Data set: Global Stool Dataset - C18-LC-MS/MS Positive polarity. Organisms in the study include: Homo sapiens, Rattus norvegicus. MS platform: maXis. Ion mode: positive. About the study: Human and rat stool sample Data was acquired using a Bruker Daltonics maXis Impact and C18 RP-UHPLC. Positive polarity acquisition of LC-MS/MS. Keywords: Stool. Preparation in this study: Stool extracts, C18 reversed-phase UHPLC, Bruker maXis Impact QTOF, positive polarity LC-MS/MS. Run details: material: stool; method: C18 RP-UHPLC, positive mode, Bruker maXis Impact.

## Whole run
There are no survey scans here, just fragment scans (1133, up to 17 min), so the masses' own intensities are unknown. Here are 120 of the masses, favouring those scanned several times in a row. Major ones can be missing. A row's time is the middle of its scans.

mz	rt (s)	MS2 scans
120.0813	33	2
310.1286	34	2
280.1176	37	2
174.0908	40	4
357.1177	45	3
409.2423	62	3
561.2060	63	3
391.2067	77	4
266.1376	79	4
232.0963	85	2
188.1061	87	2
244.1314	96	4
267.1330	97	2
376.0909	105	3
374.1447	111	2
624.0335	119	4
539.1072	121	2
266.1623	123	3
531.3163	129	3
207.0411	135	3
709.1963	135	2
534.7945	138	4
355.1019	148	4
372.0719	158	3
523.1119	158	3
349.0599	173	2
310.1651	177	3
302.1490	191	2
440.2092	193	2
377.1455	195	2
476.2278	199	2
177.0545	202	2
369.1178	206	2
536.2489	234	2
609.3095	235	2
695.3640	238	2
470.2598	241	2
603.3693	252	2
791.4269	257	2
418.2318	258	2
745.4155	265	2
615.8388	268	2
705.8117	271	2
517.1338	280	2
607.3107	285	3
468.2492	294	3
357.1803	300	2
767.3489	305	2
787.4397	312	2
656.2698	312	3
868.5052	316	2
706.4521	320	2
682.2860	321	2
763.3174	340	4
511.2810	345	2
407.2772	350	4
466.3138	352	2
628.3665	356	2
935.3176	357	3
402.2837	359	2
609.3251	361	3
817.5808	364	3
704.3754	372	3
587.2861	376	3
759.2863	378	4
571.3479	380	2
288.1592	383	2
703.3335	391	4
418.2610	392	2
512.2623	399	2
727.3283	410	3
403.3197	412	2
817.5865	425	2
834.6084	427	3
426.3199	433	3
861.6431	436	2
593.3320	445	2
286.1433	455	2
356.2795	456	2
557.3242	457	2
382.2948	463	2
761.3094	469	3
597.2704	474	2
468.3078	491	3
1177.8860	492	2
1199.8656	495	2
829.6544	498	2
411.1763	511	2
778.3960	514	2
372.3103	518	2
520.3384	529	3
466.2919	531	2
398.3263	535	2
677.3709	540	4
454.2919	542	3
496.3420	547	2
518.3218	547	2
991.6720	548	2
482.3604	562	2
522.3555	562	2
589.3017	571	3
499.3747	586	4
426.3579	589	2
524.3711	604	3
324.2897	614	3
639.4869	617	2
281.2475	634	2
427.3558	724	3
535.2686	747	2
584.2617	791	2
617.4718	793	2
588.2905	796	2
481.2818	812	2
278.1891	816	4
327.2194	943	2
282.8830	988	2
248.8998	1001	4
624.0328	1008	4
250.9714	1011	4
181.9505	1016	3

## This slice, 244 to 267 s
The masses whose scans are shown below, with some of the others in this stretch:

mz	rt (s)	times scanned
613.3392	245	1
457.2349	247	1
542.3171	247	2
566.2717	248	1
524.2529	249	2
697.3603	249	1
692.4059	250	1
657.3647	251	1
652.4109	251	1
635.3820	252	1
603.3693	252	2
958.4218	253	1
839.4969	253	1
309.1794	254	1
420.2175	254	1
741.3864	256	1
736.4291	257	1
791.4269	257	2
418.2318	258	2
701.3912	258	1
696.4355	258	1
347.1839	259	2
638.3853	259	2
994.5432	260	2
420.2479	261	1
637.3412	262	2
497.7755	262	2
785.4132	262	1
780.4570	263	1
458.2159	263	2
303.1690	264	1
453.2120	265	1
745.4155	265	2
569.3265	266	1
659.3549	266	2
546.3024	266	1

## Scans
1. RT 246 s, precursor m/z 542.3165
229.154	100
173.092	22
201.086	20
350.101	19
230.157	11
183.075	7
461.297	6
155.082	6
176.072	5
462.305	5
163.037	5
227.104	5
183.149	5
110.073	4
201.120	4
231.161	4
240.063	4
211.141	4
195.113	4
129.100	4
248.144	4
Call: Ion C25H44N5O8+, likely [M+H]+ of C25H43N5O8; structure open. A better scan would help confirm this. (p = 0.92).
Peak formulas, by exact mass:
- 461.297: C21H41N4O7+ (loss of C4H3NO)
- 248.144: C18H18N+
- 229.154: C11H21N2O3+
- 211.141: C6H19N4O4+
- 201.086: C8H13N2O4+
- 195.113: C10H15N2O2+
- 183.149: C10H19N2O+
- 183.075: C8H11N2O3+
- 173.092: C7H13N2O3+

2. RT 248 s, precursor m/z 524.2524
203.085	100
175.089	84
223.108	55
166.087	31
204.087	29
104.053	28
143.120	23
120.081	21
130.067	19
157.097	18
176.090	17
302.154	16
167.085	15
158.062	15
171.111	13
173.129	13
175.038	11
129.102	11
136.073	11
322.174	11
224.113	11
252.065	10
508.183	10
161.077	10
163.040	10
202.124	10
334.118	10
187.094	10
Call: Small ions: 166.087 C9H12NO2+, 120.081 C8H10N+. Often a marker: 120.081 (phenylalanine immonium); isomers are possible.

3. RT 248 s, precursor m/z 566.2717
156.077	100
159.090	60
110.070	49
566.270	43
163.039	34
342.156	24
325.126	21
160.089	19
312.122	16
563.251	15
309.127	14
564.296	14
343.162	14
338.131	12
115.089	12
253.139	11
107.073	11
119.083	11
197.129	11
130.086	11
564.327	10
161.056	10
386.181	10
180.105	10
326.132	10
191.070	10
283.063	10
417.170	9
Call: Tentative composition C28H36N7O6+. (p = 0.56).
Peak formulas, by exact mass:
- 566.270: C28H36N7O6+ (precursor)
- 386.181: C19H24N5O4+ (loss of C9H12N2O2)
- 325.126: C12H17N6O5+
- 309.127: C23H17O+
- 191.070: C11H11O3+
- 163.039: C9H7O3+
- 159.090: C10H11N2+
- 156.077: C6H10N3O2+
- 130.086: C6H12NO2+
- 107.073: C7H9N+•

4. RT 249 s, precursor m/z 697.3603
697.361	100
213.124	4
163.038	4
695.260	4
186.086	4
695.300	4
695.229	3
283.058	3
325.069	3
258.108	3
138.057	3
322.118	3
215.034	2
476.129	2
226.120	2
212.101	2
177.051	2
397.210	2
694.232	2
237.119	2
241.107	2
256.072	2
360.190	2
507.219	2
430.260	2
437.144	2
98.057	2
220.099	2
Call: Ion C30H58NaO16+, likely [M+Na]+ of C30H58O16; structure open. Another ion of the same compound would help confirm this. (p = 0.78).
Peak formulas, by exact mass:
- 697.361: C30H58NaO16+ (precursor)
- 256.072: C15H12O4+•
- 241.107: C12H17O5+
- 226.120: C12H18O4+•
- 215.034: C12H7O4+
- 163.038: C9H7O3+

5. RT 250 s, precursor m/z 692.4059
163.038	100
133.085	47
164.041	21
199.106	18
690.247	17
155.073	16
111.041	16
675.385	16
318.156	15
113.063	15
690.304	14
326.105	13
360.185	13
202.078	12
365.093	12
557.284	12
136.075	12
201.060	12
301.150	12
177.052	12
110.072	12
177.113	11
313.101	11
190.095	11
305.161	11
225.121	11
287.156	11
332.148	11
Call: Elutes with scan 4, and together they fit one molecule, C30H58O16, as [M+Na]+ there and [M+NH4]+ here. The ion is then C30H62NO16+.
Peak formulas, by exact mass:
- 365.093: C10H21O14+
- 360.185: C13H30NO10+
- 332.148: C18H22NO5+
- 305.161: C17H23NO4+•
- 301.150: C11H25O9+
- 202.078: C16H10+•
- 201.060: C5H13O8+
- 177.113: C8H17O4+
- 163.038: C9H7O3+
- 155.073: C11H9N+•
- 133.085: C6H13O3+

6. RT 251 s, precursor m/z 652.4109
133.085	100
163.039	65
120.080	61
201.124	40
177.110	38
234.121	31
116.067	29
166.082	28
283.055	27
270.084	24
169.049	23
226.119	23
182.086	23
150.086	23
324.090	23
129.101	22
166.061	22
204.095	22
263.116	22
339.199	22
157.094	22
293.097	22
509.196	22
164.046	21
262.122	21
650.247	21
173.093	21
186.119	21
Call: The ion is C28H62NO15+. A better scan would help confirm this.

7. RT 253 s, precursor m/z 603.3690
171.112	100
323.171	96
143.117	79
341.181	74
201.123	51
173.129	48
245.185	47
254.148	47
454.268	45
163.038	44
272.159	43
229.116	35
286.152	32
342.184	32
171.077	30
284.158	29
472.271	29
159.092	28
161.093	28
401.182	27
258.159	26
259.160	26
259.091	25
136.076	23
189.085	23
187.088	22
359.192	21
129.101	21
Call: Ion C27H51N6O9+, likely [M+H]+ of C27H50N6O9; structure open. (p = 0.88).
Peak formulas, by exact mass:
- 454.268: C26H36N3O4+
- 401.182: C19H29O9+
- 359.192: C15H27N4O6+
- 272.159: C12H22N3O4+
- 259.091: C10H15N2O6+
- 258.159: C15H20N3O+
- 245.185: C12H25N2O3+
- 229.116: C8H15N5O3+•
- 201.123: C9H17N2O3+
- 173.129: C8H17N2O2+
- 171.112: C8H15N2O2+
- 171.077: C7H11N2O3+
- 163.038: C9H7O3+
- 159.092: C10H11N2+
- 143.117: C7H15N2O+
- 136.076: C8H10NO+
- 129.101: C6H13N2O+

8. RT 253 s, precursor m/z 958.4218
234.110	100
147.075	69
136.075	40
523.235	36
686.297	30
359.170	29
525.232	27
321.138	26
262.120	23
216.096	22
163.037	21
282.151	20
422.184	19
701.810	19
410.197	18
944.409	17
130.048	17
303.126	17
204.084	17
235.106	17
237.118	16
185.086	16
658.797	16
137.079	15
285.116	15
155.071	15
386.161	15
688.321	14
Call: Small ions: 147.075 C5H11N2O3+.

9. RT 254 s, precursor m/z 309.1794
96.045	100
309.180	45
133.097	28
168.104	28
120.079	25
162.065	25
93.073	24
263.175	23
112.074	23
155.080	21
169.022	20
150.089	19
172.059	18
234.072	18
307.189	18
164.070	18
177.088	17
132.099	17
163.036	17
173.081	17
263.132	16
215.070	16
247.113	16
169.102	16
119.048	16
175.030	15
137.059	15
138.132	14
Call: Tentative composition C16H25N2O4+. A better scan would help confirm this.

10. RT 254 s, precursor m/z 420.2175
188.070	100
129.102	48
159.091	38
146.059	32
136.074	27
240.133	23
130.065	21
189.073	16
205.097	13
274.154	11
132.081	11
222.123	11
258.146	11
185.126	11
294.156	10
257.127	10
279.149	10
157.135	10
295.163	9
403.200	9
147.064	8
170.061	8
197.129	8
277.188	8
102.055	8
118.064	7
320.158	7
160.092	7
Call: Small ions: 159.091 C10H11N2+, 132.081 C9H10N+, 130.065 C9H8N+, 129.102 C6H13N2O+, 118.064 C8H8N+, 102.055 C4H8NO2+. Often a marker: 159.091 (tryptophan immonium), 130.065 (indole methylene); isomers are possible.

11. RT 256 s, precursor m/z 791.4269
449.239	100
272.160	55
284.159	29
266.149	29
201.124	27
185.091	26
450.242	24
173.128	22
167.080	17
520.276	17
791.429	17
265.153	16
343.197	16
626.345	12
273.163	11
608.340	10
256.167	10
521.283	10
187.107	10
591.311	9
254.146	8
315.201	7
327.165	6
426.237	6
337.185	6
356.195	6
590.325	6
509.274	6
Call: Tentatively CC(NC(=O)C(NC(=O)C(N)C(C)O)C(C)C)C(=O)NC(C)C(=O)N1CCCC1C(=O)NC(CO)C(=O)NC(C(=O)NC(Cc1ccccc1)C(=O)O)C(C)C or a related isomer (C37H58N8O11, [M+H]+). (p = 0.52).
Peak formulas, by exact mass:
- 791.429: C37H59N8O11+ (precursor)
- 356.195: C20H26N3O3+
- 284.159: C13H22N3O4+
- 266.149: C13H20N3O3+
- 265.153: C14H21N2O3+
- 254.146: C7H20N5O5+
- 201.124: C9H17N2O3+
- 187.107: C8H15N2O3+
- 185.091: C8H13N2O3+
- 173.128: C8H17N2O2+
- 167.080: C8H11N2O2+
Candidates for C37H58N8O11 [M+H]+, with the chance of each:
- 39% CC(NC(=O)C(NC(=O)C(N)C(C)O)C(C)C)C(=O)NC(C)C(=O)N1CCCC1C(=O)NC(CO)C(=O)NC(C(=O)NC(Cc1ccccc1)C(=O)O)C(C)C
- 61% not listed

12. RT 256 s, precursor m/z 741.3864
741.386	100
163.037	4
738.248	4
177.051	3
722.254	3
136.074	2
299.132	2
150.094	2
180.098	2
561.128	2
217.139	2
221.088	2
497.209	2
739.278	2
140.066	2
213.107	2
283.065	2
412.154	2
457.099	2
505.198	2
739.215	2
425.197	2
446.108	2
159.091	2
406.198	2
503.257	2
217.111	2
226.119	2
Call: Tentative composition C32H62NaO17+. Another ion of the same compound would help confirm this.

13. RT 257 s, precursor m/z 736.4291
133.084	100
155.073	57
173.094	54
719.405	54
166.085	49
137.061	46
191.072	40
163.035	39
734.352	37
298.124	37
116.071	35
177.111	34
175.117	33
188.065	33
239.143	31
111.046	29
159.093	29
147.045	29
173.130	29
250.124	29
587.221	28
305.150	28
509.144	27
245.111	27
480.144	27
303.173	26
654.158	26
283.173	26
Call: Tentative composition C32H66NO17+. A better scan would help confirm this.

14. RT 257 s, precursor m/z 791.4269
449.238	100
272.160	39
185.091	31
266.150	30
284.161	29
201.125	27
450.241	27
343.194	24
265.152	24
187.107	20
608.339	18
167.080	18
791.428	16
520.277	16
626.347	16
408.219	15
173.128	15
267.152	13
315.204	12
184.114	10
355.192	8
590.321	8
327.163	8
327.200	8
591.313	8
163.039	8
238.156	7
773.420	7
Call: Tentatively CC(NC(=O)C(NC(=O)C(N)C(C)O)C(C)C)C(=O)NC(C)C(=O)N1CCCC1C(=O)NC(CO)C(=O)NC(C(=O)NC(Cc1ccccc1)C(=O)O)C(C)C or a related isomer (C37H58N8O11, [M+H]+). (p = 0.52).
Peak formulas, by exact mass:
- 791.428: C37H59N8O11+ (precursor)
- 773.420: C37H57N8O10+ (loss of H2O)
- 626.347: C28H48N7O9+ (loss of C9H11NO2)
- 590.321: C34H44N3O6+
- 266.150: C13H20N3O3+
- 265.152: C10H17N8O+
- 201.125: C12H15N3+•
- 187.107: C8H15N2O3+
- 185.091: C8H13N2O3+
- 173.128: C8H17N2O2+
- 167.080: C8H11N2O2+
- 163.039: C9H7O3+
Candidates for C37H58N8O11 [M+H]+, with the chance of each:
- 39% CC(NC(=O)C(NC(=O)C(N)C(C)O)C(C)C)C(=O)NC(C)C(=O)N1CCCC1C(=O)NC(CO)C(=O)NC(C(=O)NC(Cc1ccccc1)C(=O)O)C(C)C
- 61% not listed

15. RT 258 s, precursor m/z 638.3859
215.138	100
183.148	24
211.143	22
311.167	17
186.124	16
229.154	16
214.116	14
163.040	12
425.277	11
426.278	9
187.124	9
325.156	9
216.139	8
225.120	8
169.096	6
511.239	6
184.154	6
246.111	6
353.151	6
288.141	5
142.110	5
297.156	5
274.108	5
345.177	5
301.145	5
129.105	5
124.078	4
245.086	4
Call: Ion C30H52N7O8+, likely [M+H]+ of C30H51N7O8; structure open. (p = 0.85).
Peak formulas, by exact mass:
- 426.278: C18H40N3O8+
- 345.177: C14H25N4O6+
- 311.167: C9H23N6O6+
- 297.156: C13H21N4O4+
- 246.111: C14H16NO3+
- 245.086: C8H13N4O5+
- 229.154: C11H21N2O3+
- 215.138: C10H19N2O3+
- 214.116: C7H14N6O2+•
- 211.143: C11H19N2O2+
- 187.124: C12H15N2+
- 183.148: C10H19N2O+

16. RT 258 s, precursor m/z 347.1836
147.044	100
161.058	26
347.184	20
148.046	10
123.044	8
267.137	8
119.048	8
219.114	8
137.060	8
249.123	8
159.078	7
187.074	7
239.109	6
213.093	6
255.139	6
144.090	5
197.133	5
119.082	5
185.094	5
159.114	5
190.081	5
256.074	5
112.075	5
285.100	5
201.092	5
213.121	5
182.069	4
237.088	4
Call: Tentative composition C20H27O5+. (p = 0.55).
Peak formulas, by exact mass:
- 347.184: C20H27O5+ (precursor)
- 267.137: C18H19O2+
- 255.139: C17H19O2+ (loss of C3H8O3)
- 197.133: C15H17+ (loss of C5H10O5)
- 187.074: C12H11O2+ (loss of C8H16O3)
- 161.058: C10H9O2+ (loss of C10H18O3)
- 147.044: C9H7O2+
- 137.060: C8H9O2+
- 123.044: C7H7O2+

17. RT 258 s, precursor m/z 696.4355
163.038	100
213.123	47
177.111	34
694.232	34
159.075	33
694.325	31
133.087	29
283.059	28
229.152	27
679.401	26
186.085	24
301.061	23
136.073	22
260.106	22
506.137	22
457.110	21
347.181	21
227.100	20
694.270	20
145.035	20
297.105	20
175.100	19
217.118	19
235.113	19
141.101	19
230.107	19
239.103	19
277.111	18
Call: Tentative composition C30H66NO16+. A better scan would help confirm this.

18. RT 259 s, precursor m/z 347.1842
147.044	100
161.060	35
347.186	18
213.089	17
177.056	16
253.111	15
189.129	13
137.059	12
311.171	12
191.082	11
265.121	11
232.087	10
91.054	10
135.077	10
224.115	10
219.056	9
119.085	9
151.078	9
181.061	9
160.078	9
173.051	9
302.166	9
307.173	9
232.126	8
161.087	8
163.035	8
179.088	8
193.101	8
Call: Ion C20H27O5+, likely [M+H]+ of C20H26O5; structure open. (p = 0.74).
Peak formulas, by exact mass:
- 347.186: C20H27O5+ (precursor)
- 265.121: C18H17O2+
- 232.087: C17H12O+•
- 213.089: C14H13O2+ (loss of C6H14O3)
- 161.060: C10H9O2+ (loss of C10H18O3)
- 147.044: C9H7O2+
- 137.059: C8H9O2+
- 119.085: C9H11+
- 91.054: C7H7+

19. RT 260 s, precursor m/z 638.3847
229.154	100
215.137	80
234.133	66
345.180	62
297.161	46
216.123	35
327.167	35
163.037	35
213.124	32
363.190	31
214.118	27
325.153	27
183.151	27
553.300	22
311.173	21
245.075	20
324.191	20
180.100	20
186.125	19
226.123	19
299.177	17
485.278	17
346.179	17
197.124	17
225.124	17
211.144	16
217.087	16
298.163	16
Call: Ion C30H52N7O8+, likely [M+H]+ of C30H51N7O8; structure open. A better scan would help confirm this. (p = 0.84).
Peak formulas, by exact mass:
- 363.190: C19H27N2O5+
- 346.179: C23H24NO2+
- 325.153: C19H21N2O3+
- 299.177: C23H23+
- 297.161: C18H21N2O2+
- 245.075: C9H13N2O6+
- 234.133: C10H20NO5+
- 229.154: C11H21N2O3+
- 226.123: C15H16NO+
- 225.124: C11H17N2O3+
- 217.087: C16H11N+•
- 214.118: C9H16N3O3+
- 213.124: C10H17N2O3+
- 211.144: C11H19N2O2+
- 197.124: C5H17N4O4+

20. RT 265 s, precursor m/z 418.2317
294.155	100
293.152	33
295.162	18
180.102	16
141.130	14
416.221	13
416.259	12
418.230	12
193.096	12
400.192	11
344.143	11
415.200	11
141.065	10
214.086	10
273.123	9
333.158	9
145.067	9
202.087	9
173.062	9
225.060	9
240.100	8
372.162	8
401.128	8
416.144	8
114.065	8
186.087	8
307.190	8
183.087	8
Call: Small ions: 141.065 C6H9N2O2+, 114.065 C4H8N3O+.

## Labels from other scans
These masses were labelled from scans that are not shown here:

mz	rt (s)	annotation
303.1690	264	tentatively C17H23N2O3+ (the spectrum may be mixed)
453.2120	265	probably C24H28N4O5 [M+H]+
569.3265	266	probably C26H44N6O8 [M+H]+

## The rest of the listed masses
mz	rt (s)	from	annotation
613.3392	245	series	likely a PEG-type polymer or detergent, one of a series 44.026 Da apart in neutral mass
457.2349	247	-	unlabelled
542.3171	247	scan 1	probably C25H43N5O8 [M+H]+
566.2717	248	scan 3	tentatively C28H36N7O6+
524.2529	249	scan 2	unlabelled
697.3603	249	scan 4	probably C30H58O16 [M+Na]+, in a PEG-type series, so probably a contaminant
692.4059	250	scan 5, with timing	probably [M+NH4]+ of the molecule that gives 697.3603 (C30H58O16), in a PEG-type series, so probably a contaminant
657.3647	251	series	likely a PEG-type polymer or detergent, one of a series 44.026 Da apart in neutral mass
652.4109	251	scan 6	probably C28H62NO15+, in a PEG-type series, so probably a contaminant
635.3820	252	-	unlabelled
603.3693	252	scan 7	probably C27H50N6O9 [M+H]+
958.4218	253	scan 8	unlabelled
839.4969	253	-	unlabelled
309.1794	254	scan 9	tentatively C16H25N2O4+
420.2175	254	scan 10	unlabelled
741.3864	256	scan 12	tentatively C32H62NaO17+, in a PEG-type series, so probably a contaminant
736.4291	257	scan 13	tentatively C32H66NO17+
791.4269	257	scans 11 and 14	tentatively CC(NC(=O)C(NC(=O)C(N)C(C)O)C(C)C)C(=O)NC(C)C(=O)N1CCCC1C(=O)NC(CO)C(=O)NC(C(=O)NC(Cc1ccccc1)C(=O)O)C(C)C or an isomer, C37H58N8O11 [M+H]+
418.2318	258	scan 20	unlabelled
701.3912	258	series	likely a PEG-type polymer or detergent, one of a series 44.026 Da apart in neutral mass
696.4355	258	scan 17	tentatively C30H66NO16+, in a PEG-type series, so probably a contaminant
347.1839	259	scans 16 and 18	probably C20H26O5 [M+H]+
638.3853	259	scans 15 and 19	probably C30H51N7O8 [M+H]+
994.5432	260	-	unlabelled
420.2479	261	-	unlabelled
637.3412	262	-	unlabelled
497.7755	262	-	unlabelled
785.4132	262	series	likely a PEG-type polymer or detergent, one of a series 44.026 Da apart in neutral mass
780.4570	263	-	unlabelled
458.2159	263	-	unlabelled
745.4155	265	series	likely a PEG-type polymer or detergent, one of a series 44.026 Da apart in neutral mass
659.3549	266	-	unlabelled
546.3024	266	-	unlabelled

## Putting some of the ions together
- At 249 s, 2 masses probably come from one molecule, C30H58O16, in a PEG-type series, so probably a contaminant: 697.3603 [M+Na]+ and 692.4059 [M+NH4]+.